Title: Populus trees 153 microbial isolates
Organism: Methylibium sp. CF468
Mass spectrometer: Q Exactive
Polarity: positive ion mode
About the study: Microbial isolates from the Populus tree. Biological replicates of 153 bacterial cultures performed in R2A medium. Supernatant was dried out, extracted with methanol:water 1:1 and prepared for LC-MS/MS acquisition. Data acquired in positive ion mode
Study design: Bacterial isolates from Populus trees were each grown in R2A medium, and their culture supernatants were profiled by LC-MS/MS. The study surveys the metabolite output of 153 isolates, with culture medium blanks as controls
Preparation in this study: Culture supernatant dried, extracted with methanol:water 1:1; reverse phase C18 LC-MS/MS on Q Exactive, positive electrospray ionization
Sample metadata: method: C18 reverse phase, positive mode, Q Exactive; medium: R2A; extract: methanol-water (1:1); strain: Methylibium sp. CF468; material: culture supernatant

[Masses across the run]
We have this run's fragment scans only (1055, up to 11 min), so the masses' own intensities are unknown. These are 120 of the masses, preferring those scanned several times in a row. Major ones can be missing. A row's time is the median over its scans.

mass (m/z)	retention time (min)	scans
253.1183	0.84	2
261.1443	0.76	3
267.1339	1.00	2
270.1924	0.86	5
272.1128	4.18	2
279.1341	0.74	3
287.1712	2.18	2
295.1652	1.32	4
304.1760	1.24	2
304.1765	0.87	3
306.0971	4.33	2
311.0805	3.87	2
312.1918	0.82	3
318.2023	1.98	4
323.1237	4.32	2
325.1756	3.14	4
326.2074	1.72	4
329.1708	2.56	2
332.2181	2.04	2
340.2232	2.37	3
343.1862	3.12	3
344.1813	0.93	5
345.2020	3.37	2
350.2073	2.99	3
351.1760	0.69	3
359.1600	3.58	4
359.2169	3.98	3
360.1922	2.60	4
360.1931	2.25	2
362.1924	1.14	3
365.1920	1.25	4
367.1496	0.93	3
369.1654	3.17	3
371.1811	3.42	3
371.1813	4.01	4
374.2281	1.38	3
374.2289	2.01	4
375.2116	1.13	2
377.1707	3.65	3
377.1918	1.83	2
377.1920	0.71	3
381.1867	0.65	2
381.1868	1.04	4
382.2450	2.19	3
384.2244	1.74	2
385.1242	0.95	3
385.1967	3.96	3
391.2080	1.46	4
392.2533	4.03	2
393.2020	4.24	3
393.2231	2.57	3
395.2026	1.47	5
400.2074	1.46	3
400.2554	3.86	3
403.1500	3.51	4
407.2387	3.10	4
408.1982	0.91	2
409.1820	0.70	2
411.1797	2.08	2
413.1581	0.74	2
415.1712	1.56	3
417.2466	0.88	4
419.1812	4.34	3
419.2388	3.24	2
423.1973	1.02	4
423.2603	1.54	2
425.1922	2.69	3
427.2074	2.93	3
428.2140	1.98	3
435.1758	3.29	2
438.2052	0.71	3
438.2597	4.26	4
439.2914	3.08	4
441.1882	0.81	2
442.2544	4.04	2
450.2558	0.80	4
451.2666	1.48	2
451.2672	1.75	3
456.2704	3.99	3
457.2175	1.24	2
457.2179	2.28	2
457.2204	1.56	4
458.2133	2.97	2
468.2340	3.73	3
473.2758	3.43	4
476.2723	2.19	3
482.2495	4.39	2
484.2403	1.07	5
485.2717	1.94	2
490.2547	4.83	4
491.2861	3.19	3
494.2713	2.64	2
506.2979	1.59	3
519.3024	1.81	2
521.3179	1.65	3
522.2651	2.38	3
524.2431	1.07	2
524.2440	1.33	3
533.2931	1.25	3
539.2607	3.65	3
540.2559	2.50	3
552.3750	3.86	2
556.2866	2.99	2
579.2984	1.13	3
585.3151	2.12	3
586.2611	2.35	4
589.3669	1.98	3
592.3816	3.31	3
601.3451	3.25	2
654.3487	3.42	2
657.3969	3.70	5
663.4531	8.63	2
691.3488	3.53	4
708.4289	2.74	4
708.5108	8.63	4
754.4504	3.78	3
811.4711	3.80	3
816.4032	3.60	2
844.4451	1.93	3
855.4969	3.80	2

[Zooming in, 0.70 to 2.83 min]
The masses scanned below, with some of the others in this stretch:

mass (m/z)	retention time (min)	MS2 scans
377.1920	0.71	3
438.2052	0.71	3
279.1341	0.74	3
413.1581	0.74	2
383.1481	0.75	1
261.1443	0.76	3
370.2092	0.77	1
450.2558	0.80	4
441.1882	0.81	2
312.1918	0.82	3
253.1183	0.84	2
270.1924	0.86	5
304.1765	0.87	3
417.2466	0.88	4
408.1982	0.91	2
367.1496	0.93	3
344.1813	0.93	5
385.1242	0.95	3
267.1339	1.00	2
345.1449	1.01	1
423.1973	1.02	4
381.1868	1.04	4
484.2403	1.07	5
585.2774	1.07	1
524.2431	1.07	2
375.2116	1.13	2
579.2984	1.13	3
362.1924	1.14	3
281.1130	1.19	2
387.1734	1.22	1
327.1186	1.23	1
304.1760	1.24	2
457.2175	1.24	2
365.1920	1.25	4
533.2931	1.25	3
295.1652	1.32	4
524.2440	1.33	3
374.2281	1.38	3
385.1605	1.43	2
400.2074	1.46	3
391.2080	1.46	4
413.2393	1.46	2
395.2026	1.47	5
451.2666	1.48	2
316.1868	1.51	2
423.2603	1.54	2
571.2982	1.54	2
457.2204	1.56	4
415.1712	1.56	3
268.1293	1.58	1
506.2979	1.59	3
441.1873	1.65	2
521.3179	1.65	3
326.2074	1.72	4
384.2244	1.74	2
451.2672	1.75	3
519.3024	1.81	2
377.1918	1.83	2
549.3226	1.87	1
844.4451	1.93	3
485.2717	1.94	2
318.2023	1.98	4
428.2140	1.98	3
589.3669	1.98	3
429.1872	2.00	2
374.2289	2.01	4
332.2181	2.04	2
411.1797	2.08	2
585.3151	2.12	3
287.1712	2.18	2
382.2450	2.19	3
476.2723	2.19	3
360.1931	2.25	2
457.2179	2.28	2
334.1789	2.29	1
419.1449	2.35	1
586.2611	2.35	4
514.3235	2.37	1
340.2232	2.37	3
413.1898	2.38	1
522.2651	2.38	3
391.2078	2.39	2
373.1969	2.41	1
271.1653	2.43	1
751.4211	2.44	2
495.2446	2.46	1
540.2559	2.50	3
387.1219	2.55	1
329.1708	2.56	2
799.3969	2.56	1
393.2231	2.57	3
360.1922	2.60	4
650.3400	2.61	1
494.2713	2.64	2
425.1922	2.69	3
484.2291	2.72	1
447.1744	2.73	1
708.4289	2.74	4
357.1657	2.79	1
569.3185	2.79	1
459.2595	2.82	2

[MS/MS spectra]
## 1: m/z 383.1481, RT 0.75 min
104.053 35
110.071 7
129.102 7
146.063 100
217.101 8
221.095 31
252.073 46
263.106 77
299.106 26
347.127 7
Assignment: Ion C14H27N2O8S+, likely [M+H]+ of C14H26N2O8S; structure open. Likely class: Carboxylic acids and derivatives.
Peak assignments:
  347.127 = C14H23N2O6S+ (2 H2O lost)
  299.106 = C13H19N2O4S+
  263.106 = C10H19N2O4S+ (C4H8O4 lost)
  221.095 = C8H17N2O3S+ (C6H10O5 lost)
  217.101 = C9H17N2O2S+ (C5H10O6 lost)
  146.063 = C6H12NOS+
  104.053 = C4H10NS+

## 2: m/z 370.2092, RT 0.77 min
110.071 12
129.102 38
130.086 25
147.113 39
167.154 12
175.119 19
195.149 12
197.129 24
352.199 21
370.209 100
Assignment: Ion formula probably C16H28N5O5+.
Peak assignments:
  370.209 = precursor
  352.199 = C16H26N5O4+ (H2O lost)
  197.129 = C10H17N2O2+ (C6H11N3O3 lost)
  195.149 = C11H19N2O+ (C5H9N3O4 lost)
  175.119 = C6H15N4O2+ (C10H13NO3 lost)
  167.154 = C10H19N2+
  147.113 = C6H15N2O2+
  130.086 = C6H12NO2+
  110.071 = C5H8N3+

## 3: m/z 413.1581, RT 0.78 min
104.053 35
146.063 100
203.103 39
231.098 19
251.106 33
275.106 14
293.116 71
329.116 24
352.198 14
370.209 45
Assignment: Losses from the precursor: C6H10O5 to 251.106.

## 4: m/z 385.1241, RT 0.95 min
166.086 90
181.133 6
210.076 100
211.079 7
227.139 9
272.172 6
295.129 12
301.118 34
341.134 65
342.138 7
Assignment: Formula C16H20N2O9 ([M+H]+), rings plus double bonds: 8. No structure assigned.
Peak assignments:
  341.134 = C15H21N2O7+ (CO2 lost)
  295.129 = C14H19N2O5+ (C2H2O4 lost)
  210.076 = C10H12NO4+ (C6H9NO5 lost)
  181.133 = C10H17N2O+
  166.086 = C9H12NO2+

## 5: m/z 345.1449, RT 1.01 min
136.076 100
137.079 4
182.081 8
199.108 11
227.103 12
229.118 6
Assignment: Ion C18H21N2O5+, likely [M+H]+ of C18H20N2O5; structure open. Likely class: Carboxylic acids and derivatives.
Peak assignments:
  229.118 = C10H17N2O4+ (C8H4O lost)
  227.103 = C10H15N2O4+ (C8H6O lost)
  199.108 = C9H15N2O3+ (C9H6O2 lost)
  182.081 = C9H12NO3+ (C9H9NO2 lost)
  136.076 = C8H10NO+

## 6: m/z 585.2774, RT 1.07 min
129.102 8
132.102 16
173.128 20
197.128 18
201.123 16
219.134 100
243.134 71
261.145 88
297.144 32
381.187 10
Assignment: By mass alone: 173.128 C8H17N2O2+, 132.102 C6H14NO2+.

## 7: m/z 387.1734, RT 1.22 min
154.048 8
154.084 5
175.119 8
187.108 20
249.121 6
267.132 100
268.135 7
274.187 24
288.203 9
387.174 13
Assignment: Ion C15H28N2NaO8+, likely [M+Na]+ of C15H28N2O8; structure open. Likely class: Carboxylic acids and derivatives.
Peak assignments:
  387.174 = precursor
  267.132 = C11H20N2NaO4+ (C4H8O4 lost)
  249.121 = C11H18N2NaO3+ (C4H10O5 lost)
  187.108 = C8H15N2O3+
  154.084 = C6H13NNaO2+
  154.048 = C5H9NNaO3+

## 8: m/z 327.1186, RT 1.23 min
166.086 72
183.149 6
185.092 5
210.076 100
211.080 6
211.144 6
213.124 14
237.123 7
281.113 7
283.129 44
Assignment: Ion C14H19N2O7+, likely [M+H]+ of C14H18N2O7; structure open.
Peak assignments:
  283.129 = C13H19N2O5+ (CO2 lost)
  281.113 = C13H17N2O5+ (CH2O2 lost)
  237.123 = C12H17N2O3+ (C2H2O4 lost)
  213.124 = C10H17N2O3+ (C4H2O4 lost)
  211.144 = C11H19N2O2+ (C3O5 lost)
  210.076 = C10H12NO4+ (C4H7NO3 lost)
  185.092 = C8H13N2O3+ (C6H6O4 lost)
  166.086 = C9H12NO2+ (C5H7NO5 lost)

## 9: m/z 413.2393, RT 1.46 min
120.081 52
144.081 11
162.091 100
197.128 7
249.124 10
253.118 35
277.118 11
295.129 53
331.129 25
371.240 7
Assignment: Ion C19H33N4O6+, likely [M+H]+ of C19H32N4O6; structure open. Likely class: Polypeptides. This scan alone may not settle the call.
Peak assignments:
  295.129 = C14H19N2O5+ (C5H14N2O lost)
  253.118 = C12H17N2O4+ (C7H16N2O2 lost)
  249.124 = C13H17N2O3+ (C6H16N2O3 lost)
  197.128 = C10H17N2O2+
  162.091 = C10H12NO+
  144.081 = C10H10N+
Ranked candidates for C19H32N4O6 [M+H]+:
  CC(C)C(NC(=O)C(NC(=O)C1CCCN1C(=O)C1CCCN1)C(C)O)C(=O)O (in silico) 0.18
  not listed 0.82

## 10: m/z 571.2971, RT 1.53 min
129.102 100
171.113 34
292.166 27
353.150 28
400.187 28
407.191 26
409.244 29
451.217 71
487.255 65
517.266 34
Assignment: Ion formula probably C26H43N4O10+.
Peak assignments:
  517.266 = C26H37N4O7+ (3 H2O lost)
  451.217 = C18H33N3O10+•
  409.244 = C20H33N4O5+ (C6H10O5 lost)
  407.191 = C18H31O10+ (C8H12N4 lost)
  400.187 = C23H28O6+•
  292.166 = C15H22N3O3+
  171.113 = C8H15N2O2+

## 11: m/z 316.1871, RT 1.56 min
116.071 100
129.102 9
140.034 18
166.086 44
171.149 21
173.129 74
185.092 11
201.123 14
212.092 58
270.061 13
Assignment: [M+H]+ of C14H25N3O5; a weak lead is Leu-Ser-Pro, CC(C)CC(N)C(=O)NC(CO)C(=O)N1CCCC1C(=O)O or something close to it. Likely class: Carboxylic acids and derivatives.
Peak assignments:
  212.092 = C10H14NO4+ (C4H12N2O lost)
  201.123 = C9H17N2O3+ (C5H9NO2 lost)
  185.092 = C8H13N2O3+ (C6H13NO2 lost)
  173.129 = C8H17N2O2+ (C6H9NO3 lost)
  171.149 = C9H19N2O+ (C5H7NO4 lost)
  166.086 = C9H12NO2+ (C5H14N2O3 lost)
  140.034 = C6H6NO3+ (C8H20N2O2 lost)
  116.071 = C5H10NO2+

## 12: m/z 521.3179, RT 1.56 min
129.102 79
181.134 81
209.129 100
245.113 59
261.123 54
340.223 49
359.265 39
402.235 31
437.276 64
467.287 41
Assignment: Ion formula probably C23H45N4O9+. This scan alone may not settle the call.
Peak assignments:
  467.287 = C23H39N4O6+ (3 H2O lost)
  359.265 = C17H35N4O4+ (C6H10O5 lost)
  340.223 = C17H30N3O4+ (C6H15NO5 lost)
  261.123 = C14H17N2O3+
  245.113 = C10H17N2O5+
  209.129 = C11H17N2O2+
  181.134 = C10H17N2O+

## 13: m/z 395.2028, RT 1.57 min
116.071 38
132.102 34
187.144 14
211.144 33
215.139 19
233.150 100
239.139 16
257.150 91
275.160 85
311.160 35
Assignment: Ion formula probably C16H31N2O9+.
Peak assignments:
  311.160 = C15H23N2O5+
  275.160 = C12H23N2O5+ (C4H8O4 lost)
  257.150 = C12H21N2O4+ (C4H10O5 lost)
  233.150 = C10H21N2O4+ (C6H10O5 lost)
  215.139 = C10H19N2O3+ (C6H12O6 lost)
  211.144 = C11H19N2O2+ (C5H12O7 lost)
  187.144 = C9H19N2O2+
  132.102 = C6H14NO2+
  116.071 = C5H10NO2+

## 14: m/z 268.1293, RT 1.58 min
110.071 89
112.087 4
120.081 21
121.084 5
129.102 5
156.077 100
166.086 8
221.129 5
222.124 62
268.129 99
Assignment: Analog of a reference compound (CCCCC(=O)NC(Cc1c[nH]cn1)C(=O)O); mass difference +27.9949, +CO. That gives C12H17N3O4 ([M+H]+). The scaffold is a hypothesis.
Peak assignments:
  268.129 = precursor
  222.124 = C11H16N3O2+ (CH2O2 lost)
  156.077 = C6H10N3O2+ (C6H8O2 lost)
  112.087 = C5H10N3+ (C7H8O4 lost)
  110.071 = C5H8N3+ (C7H10O4 lost)

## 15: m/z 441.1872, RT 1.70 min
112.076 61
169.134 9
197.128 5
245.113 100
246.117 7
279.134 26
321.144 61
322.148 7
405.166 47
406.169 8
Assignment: Ion formula probably C20H29N2O9+.
Peak assignments:
  405.166 = C20H25N2O7+ (2 H2O lost)
  321.144 = C16H21N2O5+ (C4H8O4 lost)
  279.134 = C14H19N2O4+ (C6H10O5 lost)
  245.113 = C10H17N2O5+ (C10H12O4 lost)
  197.128 = C10H17N2O2+
  169.134 = C9H17N2O+
  112.076 = C6H10NO+

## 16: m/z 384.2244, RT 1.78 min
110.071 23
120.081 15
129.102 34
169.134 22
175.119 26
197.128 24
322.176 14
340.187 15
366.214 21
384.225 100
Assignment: Ion formula probably C17H30N5O5+. This ion alone may not settle the call.
Peak assignments:
  384.225 = precursor
  366.214 = C17H28N5O4+ (H2O lost)
  340.187 = C16H26N3O5+ (CH4N2 lost)
  322.176 = C16H24N3O4+ (CH6N2O lost)
  197.128 = C10H17N2O2+ (C7H13N3O3 lost)
  175.119 = C6H15N4O2+
  169.134 = C9H17N2O+
  110.071 = C5H8N3+

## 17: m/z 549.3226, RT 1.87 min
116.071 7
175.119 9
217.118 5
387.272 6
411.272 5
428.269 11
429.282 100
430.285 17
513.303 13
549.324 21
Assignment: Losses from the precursor: 2 H2O to 513.303. By mass alone: 116.071 C5H10NO2+.

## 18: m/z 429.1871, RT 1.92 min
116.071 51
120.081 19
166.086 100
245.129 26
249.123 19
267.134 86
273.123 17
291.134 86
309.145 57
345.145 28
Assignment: Ion C19H29N2O9+, likely [M+H]+ of C19H28N2O9; structure open.
Peak assignments:
  345.145 = C18H21N2O5+
  309.145 = C15H21N2O5+ (C4H8O4 lost)
  291.134 = C15H19N2O4+ (C4H10O5 lost)
  267.134 = C13H19N2O4+ (C6H10O5 lost)
  249.123 = C13H17N2O3+ (C6H12O6 lost)
  245.129 = C14H17N2O2+ (C5H12O7 lost)
  166.086 = C9H12NO2+
  116.071 = C5H10NO2+

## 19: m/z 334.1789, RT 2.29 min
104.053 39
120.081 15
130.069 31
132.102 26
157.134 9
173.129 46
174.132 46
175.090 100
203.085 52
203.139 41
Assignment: Ion C14H28N3O4S+, likely [M+H]+ of C14H27N3O4S; structure open.
Peak assignments:
  203.139 = C9H19N2O3+ (C5H9NOS lost)
  203.085 = C8H15N2O2S+ (C6H13NO2 lost)
  175.090 = C7H15N2OS+ (C7H13NO3 lost)
  174.132 = C9H20NS+ (C5H8N2O4 lost)
  173.129 = C8H17N2O2+ (C6H11NO2S lost)
  157.134 = C8H17N2O+ (C6H11NO3S lost)
  132.102 = C6H14NO2+
  130.069 = C6H12NS+
  104.053 = C4H10NS+

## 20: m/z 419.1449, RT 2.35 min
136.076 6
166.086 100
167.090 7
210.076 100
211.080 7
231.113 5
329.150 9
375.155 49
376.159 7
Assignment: Ion formula probably C20H23N2O8+.
Peak assignments:
  375.155 = C19H23N2O6+ (CO2 lost)
  329.150 = C18H21N2O4+ (C2H2O4 lost)
  231.113 = C13H15N2O2+ (C7H8O6 lost)
  210.076 = C10H12NO4+
  166.086 = C9H12NO2+
  136.076 = C8H10NO+

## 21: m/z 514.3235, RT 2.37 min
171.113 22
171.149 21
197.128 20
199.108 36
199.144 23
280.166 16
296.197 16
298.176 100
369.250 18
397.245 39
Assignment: Ion C24H44N5O7+, likely [M+H]+ of C24H43N5O7; structure open. Likely class: Polypeptides.
Peak assignments:
  397.245 = C19H33N4O5+ (C5H11NO2 lost)
  369.250 = C18H33N4O4+ (C6H11NO3 lost)
  298.176 = C14H24N3O4+
  296.197 = C15H26N3O3+
  280.166 = C14H22N3O3+
  199.144 = C10H19N2O2+
  199.108 = C9H15N2O3+
  197.128 = C10H17N2O2+
  171.149 = C9H19N2O+
  171.113 = C8H15N2O2+
Ranked candidates for C24H43N5O7 [M+H]+:
  CC(C)C(NC(=O)C(NC(=O)C(NC(=O)C1CCCN1C(=O)C(N)C(C)O)C(C)C)C(C)C)C(=O)O (in silico) 0.11
  not listed 0.89

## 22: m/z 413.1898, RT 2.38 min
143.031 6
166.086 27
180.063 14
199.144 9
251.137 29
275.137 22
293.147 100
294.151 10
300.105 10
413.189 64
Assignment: Ion C17H30N2NaO8+, likely [M+Na]+ of C17H30N2O8; structure open.
Peak assignments:
  413.189 = precursor
  300.105 = C11H19NNaO7+ (C6H11NO lost)
  293.147 = C13H22N2NaO4+ (C4H8O4 lost)
  275.137 = C13H20N2NaO3+ (C4H10O5 lost)
  251.137 = C11H20N2NaO3+ (C6H10O5 lost)
  199.144 = C10H19N2O2+
  180.063 = C7H11NNaO3+
  166.086 = C9H12NO2+
  143.031 = C4H8NaO4+

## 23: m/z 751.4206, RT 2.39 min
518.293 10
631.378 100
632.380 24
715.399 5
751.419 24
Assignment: Formula C41H51FN10O3 ([M+H]+), rings plus double bonds: 21. No structure assigned.
Peak assignments:
  751.419 = precursor
  715.399 = C41H48FN10O+ (2 H2O lost)

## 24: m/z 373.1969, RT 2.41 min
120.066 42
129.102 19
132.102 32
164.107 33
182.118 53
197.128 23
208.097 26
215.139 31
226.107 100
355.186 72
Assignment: Ion C17H29N2O7+, likely [M+H]+ of C17H28N2O7; structure open. Likely class: Carboxylic acids and derivatives.
Peak assignments:
  355.186 = C17H27N2O6+ (H2O lost)
  226.107 = C11H16NO4+ (C6H13NO3 lost)
  215.139 = C10H19N2O3+ (C7H10O4 lost)
  208.097 = C11H14NO3+ (C6H15NO4 lost)
  197.128 = C10H17N2O2+ (C7H12O5 lost)
  182.118 = C10H16NO2+ (C7H13NO5 lost)
  164.107 = C10H14NO+
  132.102 = C6H14NO2+

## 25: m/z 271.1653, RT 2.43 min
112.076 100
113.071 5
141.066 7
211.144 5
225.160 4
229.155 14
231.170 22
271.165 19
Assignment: Composition C13H23N2O4+; not identified further. Likely class: Carboxylic acids and derivatives.
Peak assignments:
  271.165 = precursor
  229.155 = C11H21N2O3+ (C2H2O lost)
  225.160 = C12H21N2O2+ (CH2O2 lost)
  211.144 = C11H19N2O2+ (C2H4O2 lost)
  141.066 = C6H9N2O2+ (C7H14O2 lost)
  113.071 = C5H9N2O+ (C8H14O3 lost)
  112.076 = C6H10NO+ (C7H13NO3 lost)

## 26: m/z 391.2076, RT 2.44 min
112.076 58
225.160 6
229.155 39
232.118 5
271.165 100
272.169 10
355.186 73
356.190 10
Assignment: Comes out with scan 22, and the two masses fit one molecule, C17H30N2O8, as [M+Na]+ there and [M+H]+ here. The ion is then C17H31N2O8+.
Peak assignments:
  355.186 = C17H27N2O6+ (2 H2O lost)
  271.165 = C13H23N2O4+ (C4H8O4 lost)
  232.118 = C10H18NO5+ (C7H13NO3 lost)
  229.155 = C11H21N2O3+ (C6H10O5 lost)
  225.160 = C12H21N2O2+ (C5H10O6 lost)
  112.076 = C6H10NO+

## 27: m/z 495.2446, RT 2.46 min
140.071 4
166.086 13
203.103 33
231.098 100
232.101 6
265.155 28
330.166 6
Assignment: Ion C23H35N4O8+, likely [M+H]+ of C23H34N4O8; structure open.
Peak assignments:
  330.166 = C14H24N3O6+ (C9H11NO2 lost)
  265.155 = C14H21N2O3+
  231.098 = C9H15N2O5+
  203.103 = C8H15N2O4+
  166.086 = C9H12NO2+
  140.071 = C7H10NO2+
Ranked candidates for C23H34N4O8 [M+H]+:
  CC(C)C(NC(=O)C(CCC(=O)O)NC(=O)C(N)C(C)O)C(=O)NC(Cc1ccccc1)C(=O)O (in silico) 0.17
  not listed 0.83

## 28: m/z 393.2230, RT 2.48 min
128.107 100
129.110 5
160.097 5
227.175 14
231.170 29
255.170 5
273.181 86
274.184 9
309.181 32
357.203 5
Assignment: Ion formula probably C17H33N2O8+.
Peak assignments:
  357.203 = C17H29N2O6+ (2 H2O lost)
  309.181 = C16H25N2O4+
  273.181 = C13H25N2O4+ (C4H8O4 lost)
  255.170 = C13H23N2O3+ (C4H10O5 lost)
  231.170 = C11H23N2O3+ (C6H10O5 lost)
  227.175 = C12H23N2O2+ (C5H10O6 lost)
  160.097 = C7H14NO3+
  128.107 = C7H14NO+

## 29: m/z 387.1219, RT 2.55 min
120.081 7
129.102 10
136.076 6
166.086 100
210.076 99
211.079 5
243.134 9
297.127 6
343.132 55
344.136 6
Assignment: Ion C16H23N2O7S+, likely [M+H]+ of C16H22N2O7S; structure open.
Peak assignments:
  343.132 = C15H23N2O5S+ (CO2 lost)
  297.127 = C14H21N2O3S+ (C2H2O4 lost)
  243.134 = C11H19N2O4+ (C5H4O3S lost)
  210.076 = C10H12NO4+ (C6H11NO3S lost)
  166.086 = C9H12NO2+
  136.076 = C8H10NO+

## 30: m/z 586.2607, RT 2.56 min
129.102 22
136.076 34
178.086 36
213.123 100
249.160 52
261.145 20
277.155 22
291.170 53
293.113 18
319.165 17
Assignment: By mass alone: 136.076 C8H10NO+. Possible markers: 136.076 (tyrosine immonium). Formula candidates: C26H40N3O12+, score 0.15.

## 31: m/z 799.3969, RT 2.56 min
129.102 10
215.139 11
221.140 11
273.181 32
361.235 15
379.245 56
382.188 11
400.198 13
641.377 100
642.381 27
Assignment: Unknown.

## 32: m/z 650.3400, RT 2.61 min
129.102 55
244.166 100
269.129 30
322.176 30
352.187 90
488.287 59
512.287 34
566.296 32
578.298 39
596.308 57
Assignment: Losses from the precursor: 3 H2O to 596.308, C6H10O5 to 488.287.

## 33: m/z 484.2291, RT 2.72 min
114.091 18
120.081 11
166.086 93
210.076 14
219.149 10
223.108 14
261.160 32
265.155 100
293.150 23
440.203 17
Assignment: Ion C22H34N3O9+, likely [M+H]+ of C22H33N3O9; structure open. This scan alone may not settle the call.
Peak assignments:
  440.203 = C20H30N3O8+ (C2H4O lost)
  293.150 = C15H21N2O4+ (C7H13NO5 lost)
  265.155 = C14H21N2O3+
  261.160 = C15H21N2O2+
  223.108 = C11H15N2O3+
  219.149 = C13H19N2O+
  210.076 = C10H12NO4+
  166.086 = C9H12NO2+
  114.091 = C6H12NO+
Ranked candidates for C22H33N3O9 [M+H]+:
  CC(C)C(NC1OC(CO)C(O)C(O)C1O)C(=O)NC(Cc1ccccc1)C(=O)NCC(=O)O (in silico) 0.11
  not listed 0.89

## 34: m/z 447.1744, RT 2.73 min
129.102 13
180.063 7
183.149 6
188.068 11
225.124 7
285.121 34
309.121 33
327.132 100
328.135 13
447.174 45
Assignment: Ion C20H28N2NaO8+, likely [M+Na]+ of C20H28N2O8; structure open. Likely class: Carboxylic acids and derivatives.
Peak assignments:
  447.174 = precursor
  327.132 = C16H20N2NaO4+ (C4H8O4 lost)
  309.121 = C16H18N2NaO3+ (C4H10O5 lost)
  285.121 = C14H18N2NaO3+ (C6H10O5 lost)
  225.124 = C11H17N2O3+
  188.068 = C9H11NNaO2+
  183.149 = C10H19N2O+
  180.063 = C7H11NNaO3+

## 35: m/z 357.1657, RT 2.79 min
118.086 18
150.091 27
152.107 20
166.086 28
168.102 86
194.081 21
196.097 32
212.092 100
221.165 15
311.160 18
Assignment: Ion C16H25N2O7+, likely [M+H]+ of C16H24N2O7; structure open. Likely class: Carboxylic acids and derivatives.
Peak assignments:
  311.160 = C15H23N2O5+ (CH2O2 lost)
  221.165 = C13H21N2O+ (C3H4O6 lost)
  212.092 = C10H14NO4+ (C6H11NO3 lost)
  196.097 = C10H14NO3+ (C6H11NO4 lost)
  194.081 = C10H12NO3+ (C6H13NO4 lost)
  168.102 = C9H14NO2+ (C7H11NO5 lost)
  166.086 = C9H12NO2+ (C7H13NO5 lost)
  152.107 = C9H14NO+
  150.091 = C9H12NO+
  118.086 = C5H12NO2+

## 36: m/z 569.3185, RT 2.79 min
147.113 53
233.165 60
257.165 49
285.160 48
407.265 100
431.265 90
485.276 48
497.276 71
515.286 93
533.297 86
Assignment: Ion C27H45N4O9+, likely [M+H]+ of C27H44N4O9; structure open.
Peak assignments:
  533.297 = C27H41N4O7+ (2 H2O lost)
  515.286 = C27H39N4O6+ (3 H2O lost)
  407.265 = C21H35N4O4+ (C6H10O5 lost)
  285.160 = C17H21N2O2+
  257.165 = C16H21N2O+
  233.165 = C14H21N2O+
  147.113 = C6H15N2O2+

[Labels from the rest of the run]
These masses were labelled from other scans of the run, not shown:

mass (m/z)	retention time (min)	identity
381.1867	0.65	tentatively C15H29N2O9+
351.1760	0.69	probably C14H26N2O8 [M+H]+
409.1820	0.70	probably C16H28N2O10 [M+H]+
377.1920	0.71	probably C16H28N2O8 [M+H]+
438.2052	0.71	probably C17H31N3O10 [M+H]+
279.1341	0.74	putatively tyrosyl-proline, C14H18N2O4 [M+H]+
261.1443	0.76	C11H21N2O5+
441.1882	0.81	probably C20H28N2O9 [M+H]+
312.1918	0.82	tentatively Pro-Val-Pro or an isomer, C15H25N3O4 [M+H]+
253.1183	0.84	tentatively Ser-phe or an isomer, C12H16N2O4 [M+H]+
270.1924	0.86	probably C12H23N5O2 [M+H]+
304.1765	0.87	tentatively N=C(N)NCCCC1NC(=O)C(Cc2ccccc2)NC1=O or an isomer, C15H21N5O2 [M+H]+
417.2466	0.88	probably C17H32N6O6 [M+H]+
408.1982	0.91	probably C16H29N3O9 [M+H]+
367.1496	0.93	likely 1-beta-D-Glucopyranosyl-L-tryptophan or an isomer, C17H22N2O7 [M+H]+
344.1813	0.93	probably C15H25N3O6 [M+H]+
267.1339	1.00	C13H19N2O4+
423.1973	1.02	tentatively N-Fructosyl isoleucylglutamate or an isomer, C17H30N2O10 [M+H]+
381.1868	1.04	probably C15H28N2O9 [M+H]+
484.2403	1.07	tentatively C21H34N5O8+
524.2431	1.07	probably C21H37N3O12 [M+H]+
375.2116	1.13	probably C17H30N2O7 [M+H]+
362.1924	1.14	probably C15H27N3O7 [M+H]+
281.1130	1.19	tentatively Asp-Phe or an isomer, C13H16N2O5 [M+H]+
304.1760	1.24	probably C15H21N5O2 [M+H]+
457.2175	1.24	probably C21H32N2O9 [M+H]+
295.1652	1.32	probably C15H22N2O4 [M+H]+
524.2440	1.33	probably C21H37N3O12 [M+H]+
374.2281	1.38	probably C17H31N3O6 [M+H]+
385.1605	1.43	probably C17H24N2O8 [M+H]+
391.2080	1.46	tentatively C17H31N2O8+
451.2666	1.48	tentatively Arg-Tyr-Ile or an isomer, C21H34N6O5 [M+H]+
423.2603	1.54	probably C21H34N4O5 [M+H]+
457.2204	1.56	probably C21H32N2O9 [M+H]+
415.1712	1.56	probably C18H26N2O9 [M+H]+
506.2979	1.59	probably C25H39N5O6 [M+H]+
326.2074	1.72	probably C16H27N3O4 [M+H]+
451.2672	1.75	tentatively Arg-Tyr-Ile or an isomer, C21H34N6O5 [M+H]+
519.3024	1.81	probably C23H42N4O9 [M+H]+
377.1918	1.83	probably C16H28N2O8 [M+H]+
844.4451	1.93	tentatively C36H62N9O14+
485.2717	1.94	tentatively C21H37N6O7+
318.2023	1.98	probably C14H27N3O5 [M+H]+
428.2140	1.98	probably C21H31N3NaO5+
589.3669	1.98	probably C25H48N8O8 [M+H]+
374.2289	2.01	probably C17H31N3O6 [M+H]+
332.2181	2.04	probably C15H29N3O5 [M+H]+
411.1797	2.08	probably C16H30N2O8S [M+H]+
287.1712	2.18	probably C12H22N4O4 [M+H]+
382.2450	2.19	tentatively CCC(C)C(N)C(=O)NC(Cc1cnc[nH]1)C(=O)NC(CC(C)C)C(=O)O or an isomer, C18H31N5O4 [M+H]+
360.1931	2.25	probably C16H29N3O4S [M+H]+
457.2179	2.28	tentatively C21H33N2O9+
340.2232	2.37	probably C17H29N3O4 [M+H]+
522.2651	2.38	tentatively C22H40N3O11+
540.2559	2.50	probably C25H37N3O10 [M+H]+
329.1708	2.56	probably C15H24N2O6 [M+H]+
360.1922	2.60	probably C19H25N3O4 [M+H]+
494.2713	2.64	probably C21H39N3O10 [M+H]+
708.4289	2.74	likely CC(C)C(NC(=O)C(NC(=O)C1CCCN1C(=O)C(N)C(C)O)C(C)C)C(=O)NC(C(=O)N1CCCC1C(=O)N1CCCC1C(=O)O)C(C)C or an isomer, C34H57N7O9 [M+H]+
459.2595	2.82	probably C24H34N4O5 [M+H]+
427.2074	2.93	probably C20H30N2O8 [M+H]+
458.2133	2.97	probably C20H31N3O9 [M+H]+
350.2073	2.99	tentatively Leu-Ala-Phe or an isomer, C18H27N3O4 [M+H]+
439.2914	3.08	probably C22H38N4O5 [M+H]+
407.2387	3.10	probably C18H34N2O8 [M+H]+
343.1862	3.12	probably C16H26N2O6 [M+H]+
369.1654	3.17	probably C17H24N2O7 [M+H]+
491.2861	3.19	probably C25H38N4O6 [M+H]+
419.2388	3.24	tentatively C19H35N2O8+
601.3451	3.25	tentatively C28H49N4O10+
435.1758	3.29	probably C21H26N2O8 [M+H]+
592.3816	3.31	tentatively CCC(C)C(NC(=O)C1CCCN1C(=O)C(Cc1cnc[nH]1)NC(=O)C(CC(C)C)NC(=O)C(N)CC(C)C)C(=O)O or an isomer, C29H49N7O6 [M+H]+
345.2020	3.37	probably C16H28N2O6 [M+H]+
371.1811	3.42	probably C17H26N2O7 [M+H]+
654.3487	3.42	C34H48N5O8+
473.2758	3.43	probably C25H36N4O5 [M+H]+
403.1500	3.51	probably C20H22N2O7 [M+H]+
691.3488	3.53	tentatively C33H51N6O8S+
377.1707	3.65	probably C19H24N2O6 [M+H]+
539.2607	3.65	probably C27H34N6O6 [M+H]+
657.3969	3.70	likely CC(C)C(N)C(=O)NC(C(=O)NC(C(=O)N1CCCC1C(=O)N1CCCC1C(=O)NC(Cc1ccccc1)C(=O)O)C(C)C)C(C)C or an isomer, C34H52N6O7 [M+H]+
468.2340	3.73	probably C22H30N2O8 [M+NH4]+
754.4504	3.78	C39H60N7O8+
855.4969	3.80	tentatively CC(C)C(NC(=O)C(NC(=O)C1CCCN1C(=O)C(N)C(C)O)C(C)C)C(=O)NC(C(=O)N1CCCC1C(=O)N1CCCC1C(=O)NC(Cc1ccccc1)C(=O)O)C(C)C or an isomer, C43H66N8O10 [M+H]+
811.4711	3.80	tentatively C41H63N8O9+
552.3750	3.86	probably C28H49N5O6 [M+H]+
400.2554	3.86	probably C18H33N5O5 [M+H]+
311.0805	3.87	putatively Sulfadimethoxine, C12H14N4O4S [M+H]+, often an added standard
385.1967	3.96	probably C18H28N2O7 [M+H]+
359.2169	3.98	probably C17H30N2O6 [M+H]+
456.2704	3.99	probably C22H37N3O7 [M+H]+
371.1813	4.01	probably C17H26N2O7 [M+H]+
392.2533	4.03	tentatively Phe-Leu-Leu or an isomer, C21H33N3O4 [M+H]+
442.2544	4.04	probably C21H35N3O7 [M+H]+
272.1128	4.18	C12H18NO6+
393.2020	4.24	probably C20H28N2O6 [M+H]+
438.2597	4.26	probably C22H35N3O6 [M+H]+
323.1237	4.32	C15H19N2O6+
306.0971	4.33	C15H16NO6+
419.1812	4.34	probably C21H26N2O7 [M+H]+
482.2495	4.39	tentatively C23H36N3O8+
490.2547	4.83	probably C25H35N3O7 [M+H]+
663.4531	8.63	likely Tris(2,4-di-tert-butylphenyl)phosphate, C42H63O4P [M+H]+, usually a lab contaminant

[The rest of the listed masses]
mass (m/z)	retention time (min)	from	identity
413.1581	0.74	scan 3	unknown
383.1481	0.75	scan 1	probably C14H26N2O8S [M+H]+
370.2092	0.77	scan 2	tentatively C16H28N5O5+
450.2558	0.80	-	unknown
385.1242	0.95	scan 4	probably C16H20N2O9 [M+H]+
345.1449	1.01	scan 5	probably C18H20N2O5 [M+H]+
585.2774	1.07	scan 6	unknown
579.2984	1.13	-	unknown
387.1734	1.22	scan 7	probably C15H28N2O8 [M+Na]+
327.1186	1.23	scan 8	probably C14H18N2O7 [M+H]+
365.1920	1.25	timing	probably [M+H]+ of the molecule that gives 387.1734 (C15H28N2O8)
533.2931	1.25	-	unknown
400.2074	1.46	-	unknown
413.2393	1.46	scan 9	probably C19H32N4O6 [M+H]+
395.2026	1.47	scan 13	tentatively C16H31N2O9+
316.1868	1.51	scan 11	tentatively Leu-Ser-Pro or an isomer, C14H25N3O5 [M+H]+
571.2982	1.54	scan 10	tentatively C26H43N4O10+
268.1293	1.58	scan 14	probably C12H17N3O4 [M+H]+
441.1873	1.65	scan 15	tentatively C20H29N2O9+
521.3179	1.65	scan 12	tentatively C23H45N4O9+
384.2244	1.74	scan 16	tentatively C17H30N5O5+
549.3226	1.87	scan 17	unknown
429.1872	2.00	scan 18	probably C19H28N2O9 [M+H]+
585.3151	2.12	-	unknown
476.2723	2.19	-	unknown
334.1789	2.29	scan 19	probably C14H27N3O4S [M+H]+
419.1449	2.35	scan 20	tentatively C20H23N2O8+
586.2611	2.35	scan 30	unknown
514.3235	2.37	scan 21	probably C24H43N5O7 [M+H]+
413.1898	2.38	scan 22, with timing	probably [M+Na]+ of the molecule that gives 391.2078 (C17H30N2O8)
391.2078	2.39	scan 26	probably C17H30N2O8 [M+H]+
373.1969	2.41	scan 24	probably C17H28N2O7 [M+H]+
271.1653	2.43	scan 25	C13H23N2O4+
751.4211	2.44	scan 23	probably C41H51FN10O3 [M+H]+
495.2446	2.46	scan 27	probably C23H34N4O8 [M+H]+
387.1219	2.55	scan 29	probably C16H22N2O7S [M+H]+
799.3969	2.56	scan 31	unknown
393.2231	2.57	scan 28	tentatively C17H33N2O8+
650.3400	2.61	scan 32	unknown
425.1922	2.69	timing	probably [M+H]+ of the molecule that gives 447.1744 (C20H28N2O8)
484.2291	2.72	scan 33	probably C22H33N3O9 [M+H]+
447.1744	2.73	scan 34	probably C20H28N2O8 [M+Na]+
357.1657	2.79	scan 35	probably C16H24N2O7 [M+H]+
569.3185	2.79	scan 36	probably C27H44N4O9 [M+H]+
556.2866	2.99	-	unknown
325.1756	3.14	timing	probably [M+H-H2O]+ of the molecule that gives 343.1862 (C16H26N2O6)
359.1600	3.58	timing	probably [M+H-H2O]+ of the molecule that gives 377.1707 (C19H24N2O6)
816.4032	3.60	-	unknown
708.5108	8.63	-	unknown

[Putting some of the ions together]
- At 1.22 min, 2 masses probably come from one molecule, C15H28N2O8: 387.1734 [M+Na]+ and 365.1920 [M+H]+.
- At 2.39 min, 2 masses probably come from one molecule, C17H30N2O8: 391.2078 [M+H]+ and 413.1898 [M+Na]+.
- At 2.73 min, 2 masses probably come from one molecule, C20H28N2O8: 447.1744 [M+Na]+ and 425.1922 [M+H]+.
- At 3.12 min, 2 masses probably come from one molecule, C16H26N2O6: 343.1862 [M+H]+ and 325.1756 [M+H-H2O]+.
- At 3.65 min, 2 masses probably come from one molecule, C19H24N2O6: 377.1707 [M+H]+ and 359.1600 [M+H-H2O]+.